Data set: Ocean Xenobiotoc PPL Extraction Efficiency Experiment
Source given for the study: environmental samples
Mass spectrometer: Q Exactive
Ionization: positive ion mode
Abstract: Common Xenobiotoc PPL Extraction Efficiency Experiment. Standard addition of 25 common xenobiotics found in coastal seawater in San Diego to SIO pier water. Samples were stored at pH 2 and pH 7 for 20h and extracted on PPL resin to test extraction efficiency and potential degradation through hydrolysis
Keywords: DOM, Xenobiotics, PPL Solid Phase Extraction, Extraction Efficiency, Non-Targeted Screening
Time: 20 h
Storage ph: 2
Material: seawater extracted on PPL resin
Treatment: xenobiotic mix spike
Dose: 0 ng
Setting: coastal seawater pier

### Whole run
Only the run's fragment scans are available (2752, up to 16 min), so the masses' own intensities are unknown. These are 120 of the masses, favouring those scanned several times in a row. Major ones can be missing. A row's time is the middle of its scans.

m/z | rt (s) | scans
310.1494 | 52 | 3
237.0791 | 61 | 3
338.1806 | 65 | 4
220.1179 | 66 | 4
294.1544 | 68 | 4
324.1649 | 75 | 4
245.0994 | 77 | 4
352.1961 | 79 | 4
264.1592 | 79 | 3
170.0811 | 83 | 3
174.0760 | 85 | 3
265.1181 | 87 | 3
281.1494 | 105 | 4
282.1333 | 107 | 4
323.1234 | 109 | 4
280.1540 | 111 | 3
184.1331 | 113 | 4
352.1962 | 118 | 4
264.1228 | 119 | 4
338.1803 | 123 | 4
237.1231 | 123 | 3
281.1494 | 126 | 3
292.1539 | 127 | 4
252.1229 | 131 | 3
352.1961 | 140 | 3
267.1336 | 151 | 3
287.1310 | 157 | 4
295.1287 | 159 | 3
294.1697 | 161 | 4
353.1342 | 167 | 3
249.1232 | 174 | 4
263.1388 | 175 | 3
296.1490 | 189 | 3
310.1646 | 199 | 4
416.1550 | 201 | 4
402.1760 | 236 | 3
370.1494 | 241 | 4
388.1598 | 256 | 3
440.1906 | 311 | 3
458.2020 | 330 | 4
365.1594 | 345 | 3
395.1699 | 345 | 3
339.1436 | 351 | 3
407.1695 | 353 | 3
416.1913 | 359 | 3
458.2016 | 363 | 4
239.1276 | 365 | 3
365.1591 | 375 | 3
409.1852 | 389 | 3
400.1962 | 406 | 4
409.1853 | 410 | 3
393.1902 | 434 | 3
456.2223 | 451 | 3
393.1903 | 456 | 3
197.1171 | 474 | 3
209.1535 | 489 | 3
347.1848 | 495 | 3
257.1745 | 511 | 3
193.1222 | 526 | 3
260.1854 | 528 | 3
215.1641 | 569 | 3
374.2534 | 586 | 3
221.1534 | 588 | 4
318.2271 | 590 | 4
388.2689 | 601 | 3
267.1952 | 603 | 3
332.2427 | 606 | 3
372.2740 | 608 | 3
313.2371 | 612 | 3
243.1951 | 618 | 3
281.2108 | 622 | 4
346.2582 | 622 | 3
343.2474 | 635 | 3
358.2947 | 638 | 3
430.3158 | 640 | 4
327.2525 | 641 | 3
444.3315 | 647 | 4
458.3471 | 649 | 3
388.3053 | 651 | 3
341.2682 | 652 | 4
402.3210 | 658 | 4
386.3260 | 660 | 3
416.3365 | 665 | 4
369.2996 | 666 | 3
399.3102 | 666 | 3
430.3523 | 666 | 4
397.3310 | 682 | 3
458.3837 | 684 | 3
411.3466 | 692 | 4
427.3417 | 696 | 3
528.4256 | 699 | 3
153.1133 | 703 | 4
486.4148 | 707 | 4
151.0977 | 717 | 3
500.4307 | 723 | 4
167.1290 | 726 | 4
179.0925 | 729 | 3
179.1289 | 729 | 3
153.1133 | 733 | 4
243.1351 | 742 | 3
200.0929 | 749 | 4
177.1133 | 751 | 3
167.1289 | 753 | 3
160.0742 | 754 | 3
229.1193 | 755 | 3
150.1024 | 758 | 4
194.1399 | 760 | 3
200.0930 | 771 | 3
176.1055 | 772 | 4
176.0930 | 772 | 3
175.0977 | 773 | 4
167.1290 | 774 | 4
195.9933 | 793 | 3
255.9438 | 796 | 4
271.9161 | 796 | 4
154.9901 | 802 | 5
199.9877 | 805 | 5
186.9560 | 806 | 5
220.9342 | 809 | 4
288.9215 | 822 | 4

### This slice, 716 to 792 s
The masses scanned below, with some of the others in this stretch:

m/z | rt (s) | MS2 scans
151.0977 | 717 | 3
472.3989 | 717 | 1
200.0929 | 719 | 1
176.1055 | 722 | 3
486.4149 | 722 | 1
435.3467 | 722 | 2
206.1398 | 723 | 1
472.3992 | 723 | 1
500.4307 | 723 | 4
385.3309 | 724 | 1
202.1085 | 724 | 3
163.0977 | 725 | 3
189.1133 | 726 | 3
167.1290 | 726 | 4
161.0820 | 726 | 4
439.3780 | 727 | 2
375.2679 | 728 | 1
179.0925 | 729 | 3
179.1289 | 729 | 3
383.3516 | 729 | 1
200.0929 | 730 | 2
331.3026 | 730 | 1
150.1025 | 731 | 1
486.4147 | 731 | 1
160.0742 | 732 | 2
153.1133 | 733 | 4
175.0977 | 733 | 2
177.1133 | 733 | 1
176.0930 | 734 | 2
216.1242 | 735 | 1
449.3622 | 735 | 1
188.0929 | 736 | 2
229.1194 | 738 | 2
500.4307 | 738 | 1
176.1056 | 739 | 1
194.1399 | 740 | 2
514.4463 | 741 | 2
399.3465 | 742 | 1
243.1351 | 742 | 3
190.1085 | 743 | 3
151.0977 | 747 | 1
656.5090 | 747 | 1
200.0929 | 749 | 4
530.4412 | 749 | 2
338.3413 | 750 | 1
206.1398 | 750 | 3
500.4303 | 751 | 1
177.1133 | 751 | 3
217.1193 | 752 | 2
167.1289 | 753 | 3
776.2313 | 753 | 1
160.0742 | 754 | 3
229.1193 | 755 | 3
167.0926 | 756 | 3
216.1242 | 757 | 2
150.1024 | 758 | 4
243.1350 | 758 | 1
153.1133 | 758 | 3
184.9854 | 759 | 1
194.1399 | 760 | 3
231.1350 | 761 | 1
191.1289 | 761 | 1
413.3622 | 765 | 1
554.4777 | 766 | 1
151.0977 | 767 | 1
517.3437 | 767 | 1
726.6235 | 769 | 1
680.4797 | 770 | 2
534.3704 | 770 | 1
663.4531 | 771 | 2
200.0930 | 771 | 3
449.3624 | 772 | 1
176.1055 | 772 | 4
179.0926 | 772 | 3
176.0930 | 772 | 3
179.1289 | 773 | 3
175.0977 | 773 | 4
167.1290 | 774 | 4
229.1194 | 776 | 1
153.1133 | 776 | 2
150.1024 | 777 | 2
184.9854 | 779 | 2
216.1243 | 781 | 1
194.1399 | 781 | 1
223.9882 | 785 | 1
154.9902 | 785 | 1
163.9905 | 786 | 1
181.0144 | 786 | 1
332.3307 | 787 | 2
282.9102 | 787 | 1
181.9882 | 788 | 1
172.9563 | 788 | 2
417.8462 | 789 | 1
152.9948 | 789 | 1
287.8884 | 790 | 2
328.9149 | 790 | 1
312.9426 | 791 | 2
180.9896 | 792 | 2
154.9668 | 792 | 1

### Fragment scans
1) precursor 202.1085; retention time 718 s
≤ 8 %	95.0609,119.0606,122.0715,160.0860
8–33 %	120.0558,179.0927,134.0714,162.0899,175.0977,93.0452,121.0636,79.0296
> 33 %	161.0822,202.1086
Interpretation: Ion formula C10H12N5+; adduct and structure open. (p = 0.99)

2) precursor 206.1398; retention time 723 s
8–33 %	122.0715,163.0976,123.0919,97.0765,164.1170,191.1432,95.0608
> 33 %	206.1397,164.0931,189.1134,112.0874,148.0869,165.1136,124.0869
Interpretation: Ion formula C10H16N5+; adduct and structure open. (p = 0.97)

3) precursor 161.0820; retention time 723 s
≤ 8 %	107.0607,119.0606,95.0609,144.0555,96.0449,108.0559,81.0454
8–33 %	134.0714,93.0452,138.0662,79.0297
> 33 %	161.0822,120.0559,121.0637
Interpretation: Ion formula C8H9N4+; adduct and structure open. (p = 1.00)

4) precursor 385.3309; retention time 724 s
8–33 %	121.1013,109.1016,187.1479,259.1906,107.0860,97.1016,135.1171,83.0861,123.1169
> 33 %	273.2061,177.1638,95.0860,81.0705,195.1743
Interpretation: C23H45O4+; most likely C23H44O4 as [M+H]+. No structure assigned. (p = 0.99)

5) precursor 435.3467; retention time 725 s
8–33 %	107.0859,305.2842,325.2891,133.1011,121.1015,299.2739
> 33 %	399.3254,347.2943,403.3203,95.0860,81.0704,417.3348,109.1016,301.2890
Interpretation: Ion formula C27H47O4+; adduct and structure open. (p = 1.00)

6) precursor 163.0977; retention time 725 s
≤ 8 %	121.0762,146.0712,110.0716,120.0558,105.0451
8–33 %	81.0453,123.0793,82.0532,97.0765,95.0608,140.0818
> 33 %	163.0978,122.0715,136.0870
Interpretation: Ion formula C8H11N4+; adduct and structure open. (p = 1.00)

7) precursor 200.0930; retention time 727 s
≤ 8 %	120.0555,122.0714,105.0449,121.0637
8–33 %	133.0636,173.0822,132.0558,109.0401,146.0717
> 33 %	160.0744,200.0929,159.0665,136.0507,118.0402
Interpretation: Ion formula C10H10N5+; adduct and structure open. (p = 0.93)

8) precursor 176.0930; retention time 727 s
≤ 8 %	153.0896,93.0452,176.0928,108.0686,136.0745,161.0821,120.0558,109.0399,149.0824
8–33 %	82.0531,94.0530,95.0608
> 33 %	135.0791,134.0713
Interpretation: Ion formula C8H10N5+; adduct and structure open. (p = 0.99)

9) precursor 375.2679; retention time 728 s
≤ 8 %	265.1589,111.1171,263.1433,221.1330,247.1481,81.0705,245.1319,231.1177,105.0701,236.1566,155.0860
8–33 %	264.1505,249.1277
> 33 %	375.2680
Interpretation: Best ion formula, uncertain: C27H35O+. (p = 0.79)

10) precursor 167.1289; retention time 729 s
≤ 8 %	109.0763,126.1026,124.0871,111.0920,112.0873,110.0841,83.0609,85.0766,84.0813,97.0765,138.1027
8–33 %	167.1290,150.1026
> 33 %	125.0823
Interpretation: C8H15N4+; most likely C8H14N4 as [M+H]+. No structure assigned. (p = 0.89)

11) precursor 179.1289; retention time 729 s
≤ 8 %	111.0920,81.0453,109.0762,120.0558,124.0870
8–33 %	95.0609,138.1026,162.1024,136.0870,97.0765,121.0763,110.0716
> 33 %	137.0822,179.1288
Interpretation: Ion formula C9H15N4+; adduct and structure open. (p = 0.99)

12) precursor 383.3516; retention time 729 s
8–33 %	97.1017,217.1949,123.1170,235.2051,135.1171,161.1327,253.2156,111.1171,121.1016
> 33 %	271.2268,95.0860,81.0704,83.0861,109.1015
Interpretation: C24H47O3+; most likely C24H46O3 as [M+H]+. No structure assigned. (p = 0.93)

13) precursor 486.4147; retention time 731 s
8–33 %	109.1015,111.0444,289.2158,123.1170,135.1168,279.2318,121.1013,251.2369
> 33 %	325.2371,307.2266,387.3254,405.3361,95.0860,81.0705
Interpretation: C28H56NO5+; most likely C28H52O5 as [M+NH4]+. No structure assigned.

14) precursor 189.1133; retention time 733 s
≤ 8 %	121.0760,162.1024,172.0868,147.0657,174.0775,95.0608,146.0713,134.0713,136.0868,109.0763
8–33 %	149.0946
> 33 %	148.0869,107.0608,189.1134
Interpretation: Ion formula C10H13N4+; adduct and structure open. (p = 0.99)

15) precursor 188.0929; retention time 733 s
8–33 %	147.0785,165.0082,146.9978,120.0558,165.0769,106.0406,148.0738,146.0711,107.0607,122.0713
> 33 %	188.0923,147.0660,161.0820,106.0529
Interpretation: Ion formula C9H10N5+; adduct and structure open. (p = 0.98)

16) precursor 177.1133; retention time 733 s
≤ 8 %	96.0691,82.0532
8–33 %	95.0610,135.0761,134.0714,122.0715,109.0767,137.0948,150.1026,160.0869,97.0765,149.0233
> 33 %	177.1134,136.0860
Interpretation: Precursor loses NH3 to 160.0869, HCN to 150.1026. Ion formula C9H13N4+; adduct and structure open. (p = 1.00)

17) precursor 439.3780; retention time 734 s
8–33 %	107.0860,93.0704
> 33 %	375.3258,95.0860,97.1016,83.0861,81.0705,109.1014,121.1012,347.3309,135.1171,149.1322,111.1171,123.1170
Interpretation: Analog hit: MG 18:2 | [M+H]+ | delta +84.0939 | +C6H12. So [M+H]+ of C27H50O4. The formula is firmer than the structure.

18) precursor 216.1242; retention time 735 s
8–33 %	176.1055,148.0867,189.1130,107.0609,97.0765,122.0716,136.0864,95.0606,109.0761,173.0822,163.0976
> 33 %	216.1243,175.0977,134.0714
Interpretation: Ion formula C11H14N5+; adduct and structure open. (p = 1.00)

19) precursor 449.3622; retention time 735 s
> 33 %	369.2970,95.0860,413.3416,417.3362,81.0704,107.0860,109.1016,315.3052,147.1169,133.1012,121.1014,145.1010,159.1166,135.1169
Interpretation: Precursor loses 2 H2O to 413.3416. Ion formula C28H49O4+; adduct and structure open. (p = 0.99)

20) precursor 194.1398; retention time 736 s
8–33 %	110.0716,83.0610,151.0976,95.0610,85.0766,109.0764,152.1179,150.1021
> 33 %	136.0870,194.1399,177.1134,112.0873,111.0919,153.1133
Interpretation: Ion formula C9H16N5+; adduct and structure open. (p = 1.00)

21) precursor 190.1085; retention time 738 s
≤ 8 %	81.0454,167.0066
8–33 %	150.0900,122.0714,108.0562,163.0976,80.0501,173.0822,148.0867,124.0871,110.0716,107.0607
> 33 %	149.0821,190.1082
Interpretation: Ion formula C9H12N5+; adduct and structure open. (p = 0.99)

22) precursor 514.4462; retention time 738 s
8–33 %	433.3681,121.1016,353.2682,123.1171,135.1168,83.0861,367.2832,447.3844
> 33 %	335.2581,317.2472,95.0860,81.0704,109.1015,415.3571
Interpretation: C30H60NO5+; most likely C30H56O5 as [M+NH4]+. No structure assigned. (p = 0.94)

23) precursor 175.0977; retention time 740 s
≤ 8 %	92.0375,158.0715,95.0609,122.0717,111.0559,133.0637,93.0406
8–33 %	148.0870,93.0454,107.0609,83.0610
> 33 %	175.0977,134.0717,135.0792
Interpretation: Ion formula C9H11N4+; adduct and structure open. (p = 0.97)

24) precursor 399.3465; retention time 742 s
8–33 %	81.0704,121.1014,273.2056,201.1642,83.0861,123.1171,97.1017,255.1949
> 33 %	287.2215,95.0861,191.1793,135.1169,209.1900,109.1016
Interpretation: C24H47O4+; most likely C24H46O4 as [M+H]+. No structure assigned. (p = 1.00) Class: Fatty Acyls.

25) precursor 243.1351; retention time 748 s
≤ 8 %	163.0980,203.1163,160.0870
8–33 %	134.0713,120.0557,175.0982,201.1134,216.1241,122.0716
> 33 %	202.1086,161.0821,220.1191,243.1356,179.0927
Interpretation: Ion formula C12H15N6+; adduct and structure open. This ion alone may not settle the call. (p = 0.97)

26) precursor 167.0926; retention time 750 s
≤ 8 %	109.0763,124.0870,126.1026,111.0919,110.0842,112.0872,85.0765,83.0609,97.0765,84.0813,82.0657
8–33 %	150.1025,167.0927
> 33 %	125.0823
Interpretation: C7H11N4O+; most likely C7H10N4O as [M+H]+. No structure assigned. (p = 0.94). Class: Organonitrogen compounds.
Ranked candidates for C7H10N4O [M+H]+: CC(=O)Nc1nc(C)nc(C)n1 (in silico) 0.06; CC(=O)Nc1nnc(C)c(C)n1 (in silico) 0.05; N-[6-(methylamino)pyrimidin-4-yl]acetamide, CNc1cc(NC(C)=O)ncn1 0.04; none of these 0.85

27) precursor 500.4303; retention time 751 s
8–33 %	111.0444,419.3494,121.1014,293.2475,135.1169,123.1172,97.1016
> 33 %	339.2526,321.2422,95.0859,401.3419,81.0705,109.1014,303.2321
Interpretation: By mass alone: 121.1014 C9H13+, 111.0444 C6H7O2+, 109.1014 C8H13+, 95.0859 C7H11+, 81.0705 C6H9+.

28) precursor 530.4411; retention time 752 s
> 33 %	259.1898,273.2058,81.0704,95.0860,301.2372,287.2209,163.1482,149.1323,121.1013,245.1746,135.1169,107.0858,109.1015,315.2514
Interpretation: C30H60NO6+; most likely C30H56O6 as [M+NH4]+. No structure assigned. (p = 0.94)

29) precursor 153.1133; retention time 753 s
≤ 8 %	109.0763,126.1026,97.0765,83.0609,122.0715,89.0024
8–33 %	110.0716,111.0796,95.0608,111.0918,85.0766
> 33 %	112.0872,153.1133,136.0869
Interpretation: Ion formula C7H13N4+; adduct and structure open. (p = 1.00)

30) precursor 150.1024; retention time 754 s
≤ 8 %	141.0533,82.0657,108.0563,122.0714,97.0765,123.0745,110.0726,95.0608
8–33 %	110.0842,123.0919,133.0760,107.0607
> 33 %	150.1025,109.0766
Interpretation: Ion formula C8H12N3+; adduct and structure open. (p = 0.99)

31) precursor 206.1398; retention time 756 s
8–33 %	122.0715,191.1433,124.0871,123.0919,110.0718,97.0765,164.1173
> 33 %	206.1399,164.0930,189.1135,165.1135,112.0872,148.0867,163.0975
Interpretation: Ion formula C10H16N5+; adduct and structure open. (p = 0.97)

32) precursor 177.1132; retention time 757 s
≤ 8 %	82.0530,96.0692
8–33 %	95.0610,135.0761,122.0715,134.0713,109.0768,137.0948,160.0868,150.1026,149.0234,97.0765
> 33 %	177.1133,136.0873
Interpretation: Ion formula C9H13N4+; adduct and structure open. (p = 1.00)

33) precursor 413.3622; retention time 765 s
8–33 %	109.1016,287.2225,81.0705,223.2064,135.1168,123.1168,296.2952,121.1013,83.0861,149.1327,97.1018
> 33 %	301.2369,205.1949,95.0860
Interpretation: C25H49O4+; most likely C25H48O4 as [M+H]+. No structure assigned. (p = 0.80)

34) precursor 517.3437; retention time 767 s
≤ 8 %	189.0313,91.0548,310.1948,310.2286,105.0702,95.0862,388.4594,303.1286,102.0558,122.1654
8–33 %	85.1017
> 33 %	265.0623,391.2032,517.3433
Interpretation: Best ion formula, uncertain: C31H50O4P+. (p = 0.88) Class: Organic phosphoric acids and derivatives.

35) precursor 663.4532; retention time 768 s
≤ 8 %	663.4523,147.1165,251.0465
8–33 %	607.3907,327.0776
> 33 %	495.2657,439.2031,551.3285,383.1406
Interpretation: Ion formula C42H64O4P+; adduct and structure open.

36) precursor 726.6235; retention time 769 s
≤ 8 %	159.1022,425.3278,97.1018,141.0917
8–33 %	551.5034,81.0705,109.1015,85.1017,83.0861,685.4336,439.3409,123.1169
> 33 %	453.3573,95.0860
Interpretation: Ion formula C43H84NO7+; adduct and structure open. (p = 0.98) Class: Glycerolipids.

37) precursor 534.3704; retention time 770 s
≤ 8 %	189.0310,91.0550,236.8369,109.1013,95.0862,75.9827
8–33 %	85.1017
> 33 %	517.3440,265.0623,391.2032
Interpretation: Best ion formula, uncertain: C31H53NO4P+. (p = 0.68) Class: Organic phosphoric acids and derivatives.

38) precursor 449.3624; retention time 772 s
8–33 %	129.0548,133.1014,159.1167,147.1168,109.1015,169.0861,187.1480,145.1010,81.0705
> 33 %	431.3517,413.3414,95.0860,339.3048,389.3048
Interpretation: Ion formula C28H49O4+; adduct and structure open. (p = 0.94)

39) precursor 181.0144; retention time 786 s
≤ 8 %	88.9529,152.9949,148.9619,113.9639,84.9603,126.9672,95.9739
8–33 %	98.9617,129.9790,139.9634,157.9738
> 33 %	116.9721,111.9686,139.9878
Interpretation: Reads as inorganic or metal-containing ion. (p = 0.80)

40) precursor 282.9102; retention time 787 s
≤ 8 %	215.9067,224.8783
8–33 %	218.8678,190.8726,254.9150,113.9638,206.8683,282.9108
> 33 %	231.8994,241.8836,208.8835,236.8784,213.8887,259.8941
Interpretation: Reads as inorganic or metal-containing ion. (p = 0.80)

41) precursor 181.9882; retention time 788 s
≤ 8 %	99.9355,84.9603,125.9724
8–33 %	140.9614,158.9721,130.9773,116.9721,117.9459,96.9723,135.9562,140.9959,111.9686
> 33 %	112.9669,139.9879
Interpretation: Reads as inorganic or metal-containing ion. (p = 0.80)

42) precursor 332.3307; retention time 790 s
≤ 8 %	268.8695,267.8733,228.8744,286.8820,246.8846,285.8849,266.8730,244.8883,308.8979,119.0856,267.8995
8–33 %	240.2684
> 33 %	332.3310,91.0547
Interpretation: [M]+ of C23H42N: Benzyl-dimethyl-tetradecylammonium, CCCCCCCCCCCCCC[N+](C)(C)Cc1ccccc1, or an isomer much like it. (p = 0.91) Class: Benzene and substituted derivatives. A better scan would help confirm this.

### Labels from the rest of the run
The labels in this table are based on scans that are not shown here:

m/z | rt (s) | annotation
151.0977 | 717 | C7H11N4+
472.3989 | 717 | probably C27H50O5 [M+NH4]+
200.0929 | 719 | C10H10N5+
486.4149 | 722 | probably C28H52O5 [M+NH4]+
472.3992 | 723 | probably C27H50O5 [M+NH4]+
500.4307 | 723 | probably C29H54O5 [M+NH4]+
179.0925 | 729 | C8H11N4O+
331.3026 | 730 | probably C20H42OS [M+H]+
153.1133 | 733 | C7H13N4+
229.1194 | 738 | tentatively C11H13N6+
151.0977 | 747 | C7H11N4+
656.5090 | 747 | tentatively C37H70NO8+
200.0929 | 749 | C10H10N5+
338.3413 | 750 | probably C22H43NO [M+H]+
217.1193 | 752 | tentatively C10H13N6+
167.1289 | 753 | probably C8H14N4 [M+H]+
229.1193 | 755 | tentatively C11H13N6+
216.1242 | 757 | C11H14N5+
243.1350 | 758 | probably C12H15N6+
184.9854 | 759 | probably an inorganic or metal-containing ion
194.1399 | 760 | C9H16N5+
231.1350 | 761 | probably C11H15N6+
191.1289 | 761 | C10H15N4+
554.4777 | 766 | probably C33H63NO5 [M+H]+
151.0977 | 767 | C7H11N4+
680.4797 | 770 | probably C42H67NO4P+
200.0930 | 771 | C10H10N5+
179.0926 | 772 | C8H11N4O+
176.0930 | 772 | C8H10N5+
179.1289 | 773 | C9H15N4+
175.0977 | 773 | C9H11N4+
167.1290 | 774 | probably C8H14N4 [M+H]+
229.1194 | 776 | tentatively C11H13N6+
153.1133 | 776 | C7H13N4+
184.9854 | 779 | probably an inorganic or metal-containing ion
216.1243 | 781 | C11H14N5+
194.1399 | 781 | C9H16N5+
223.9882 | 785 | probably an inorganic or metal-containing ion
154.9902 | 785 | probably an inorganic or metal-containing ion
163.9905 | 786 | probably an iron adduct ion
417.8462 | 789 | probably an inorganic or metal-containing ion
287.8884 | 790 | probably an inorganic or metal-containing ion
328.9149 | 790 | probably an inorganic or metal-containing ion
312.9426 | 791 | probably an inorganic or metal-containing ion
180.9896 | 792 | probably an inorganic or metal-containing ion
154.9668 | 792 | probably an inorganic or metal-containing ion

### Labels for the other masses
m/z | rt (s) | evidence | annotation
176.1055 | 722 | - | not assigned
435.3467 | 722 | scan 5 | C27H47O4+
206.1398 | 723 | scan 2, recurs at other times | C10H16N5+ (perhaps background, or a peak's tail)
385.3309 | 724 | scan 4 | probably C23H44O4 [M+H]+
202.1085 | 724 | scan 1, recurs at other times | C10H12N5+ (perhaps background, or a peak's tail)
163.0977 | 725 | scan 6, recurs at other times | C8H11N4+ (perhaps background, or a peak's tail)
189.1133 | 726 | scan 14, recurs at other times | C10H13N4+ (perhaps background, or a peak's tail)
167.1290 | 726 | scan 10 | probably C8H14N4 [M+H]+
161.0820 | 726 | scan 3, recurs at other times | C8H9N4+ (perhaps background, or a peak's tail)
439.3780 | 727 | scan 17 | probably C27H50O4 [M+H]+
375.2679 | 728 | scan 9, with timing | tentatively C27H35O+, though it may just be [M+2Na-H]+ of the molecule that gives 331.3026 (C20H42OS)
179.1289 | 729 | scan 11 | C9H15N4+
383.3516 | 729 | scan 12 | probably C24H46O3 [M+H]+
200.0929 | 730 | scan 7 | C10H10N5+
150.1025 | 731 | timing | probably [M+H-NH3]+ of the molecule that gives 167.1290 (C8H14N4)
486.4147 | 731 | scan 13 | probably C28H52O5 [M+NH4]+
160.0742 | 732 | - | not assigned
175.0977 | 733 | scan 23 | C9H11N4+
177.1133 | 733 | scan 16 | C9H13N4+
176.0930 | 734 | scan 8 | C8H10N5+
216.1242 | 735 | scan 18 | C11H14N5+
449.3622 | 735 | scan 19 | C28H49O4+
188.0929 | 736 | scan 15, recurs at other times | C9H10N5+ (perhaps background, or a peak's tail)
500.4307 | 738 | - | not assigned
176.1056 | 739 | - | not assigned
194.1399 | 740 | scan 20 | C9H16N5+
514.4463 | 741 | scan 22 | probably C30H56O5 [M+NH4]+
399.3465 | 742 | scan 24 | probably C24H46O4 [M+H]+
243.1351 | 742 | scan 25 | probably C12H15N6+
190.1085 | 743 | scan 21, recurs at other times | C9H12N5+ (perhaps background, or a peak's tail)
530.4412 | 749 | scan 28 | probably C30H56O6 [M+NH4]+
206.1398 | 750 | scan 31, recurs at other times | C10H16N5+ (perhaps background, or a peak's tail)
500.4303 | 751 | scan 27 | not assigned
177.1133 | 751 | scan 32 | C9H13N4+
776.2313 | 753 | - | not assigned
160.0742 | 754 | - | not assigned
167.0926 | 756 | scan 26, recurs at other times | probably C7H10N4O [M+H]+ (perhaps background, or a peak's tail)
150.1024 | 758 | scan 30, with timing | probably [M+H-NH3]+ of the molecule that gives 167.1289 (C8H14N4)
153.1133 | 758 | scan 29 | C7H13N4+
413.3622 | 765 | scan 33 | probably C25H48O4 [M+H]+
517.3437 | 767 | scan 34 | tentatively C31H50O4P+
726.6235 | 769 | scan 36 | C43H84NO7+
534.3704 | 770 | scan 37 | tentatively C31H53NO4P+
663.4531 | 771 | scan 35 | probably C42H64O4P+
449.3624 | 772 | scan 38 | C28H49O4+
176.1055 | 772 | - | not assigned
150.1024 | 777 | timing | probably [M+H-NH3]+ of the molecule that gives 167.1290 (C8H14N4)
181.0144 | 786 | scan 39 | probably an inorganic or metal-containing ion
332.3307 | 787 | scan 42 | likely Benzyl-dimethyl-tetradecylammonium or an isomer, C23H42N [M]+, usually a lab contaminant
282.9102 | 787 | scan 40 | probably an inorganic or metal-containing ion
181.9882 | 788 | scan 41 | probably an inorganic or metal-containing ion
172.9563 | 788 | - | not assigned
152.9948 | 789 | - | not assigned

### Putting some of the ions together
- At 726 s, 2 masses probably come from one molecule, C8H14N4: 167.1290 [M+H]+ and 150.1025 [M+H-NH3]+.
- At 753 s, 2 masses probably come from one molecule, C8H14N4: 167.1289 [M+H]+ and 150.1024 [M+H-NH3]+.
- At 774 s, 2 masses probably come from one molecule, C8H14N4: 167.1290 [M+H]+ and 150.1024 [M+H-NH3]+.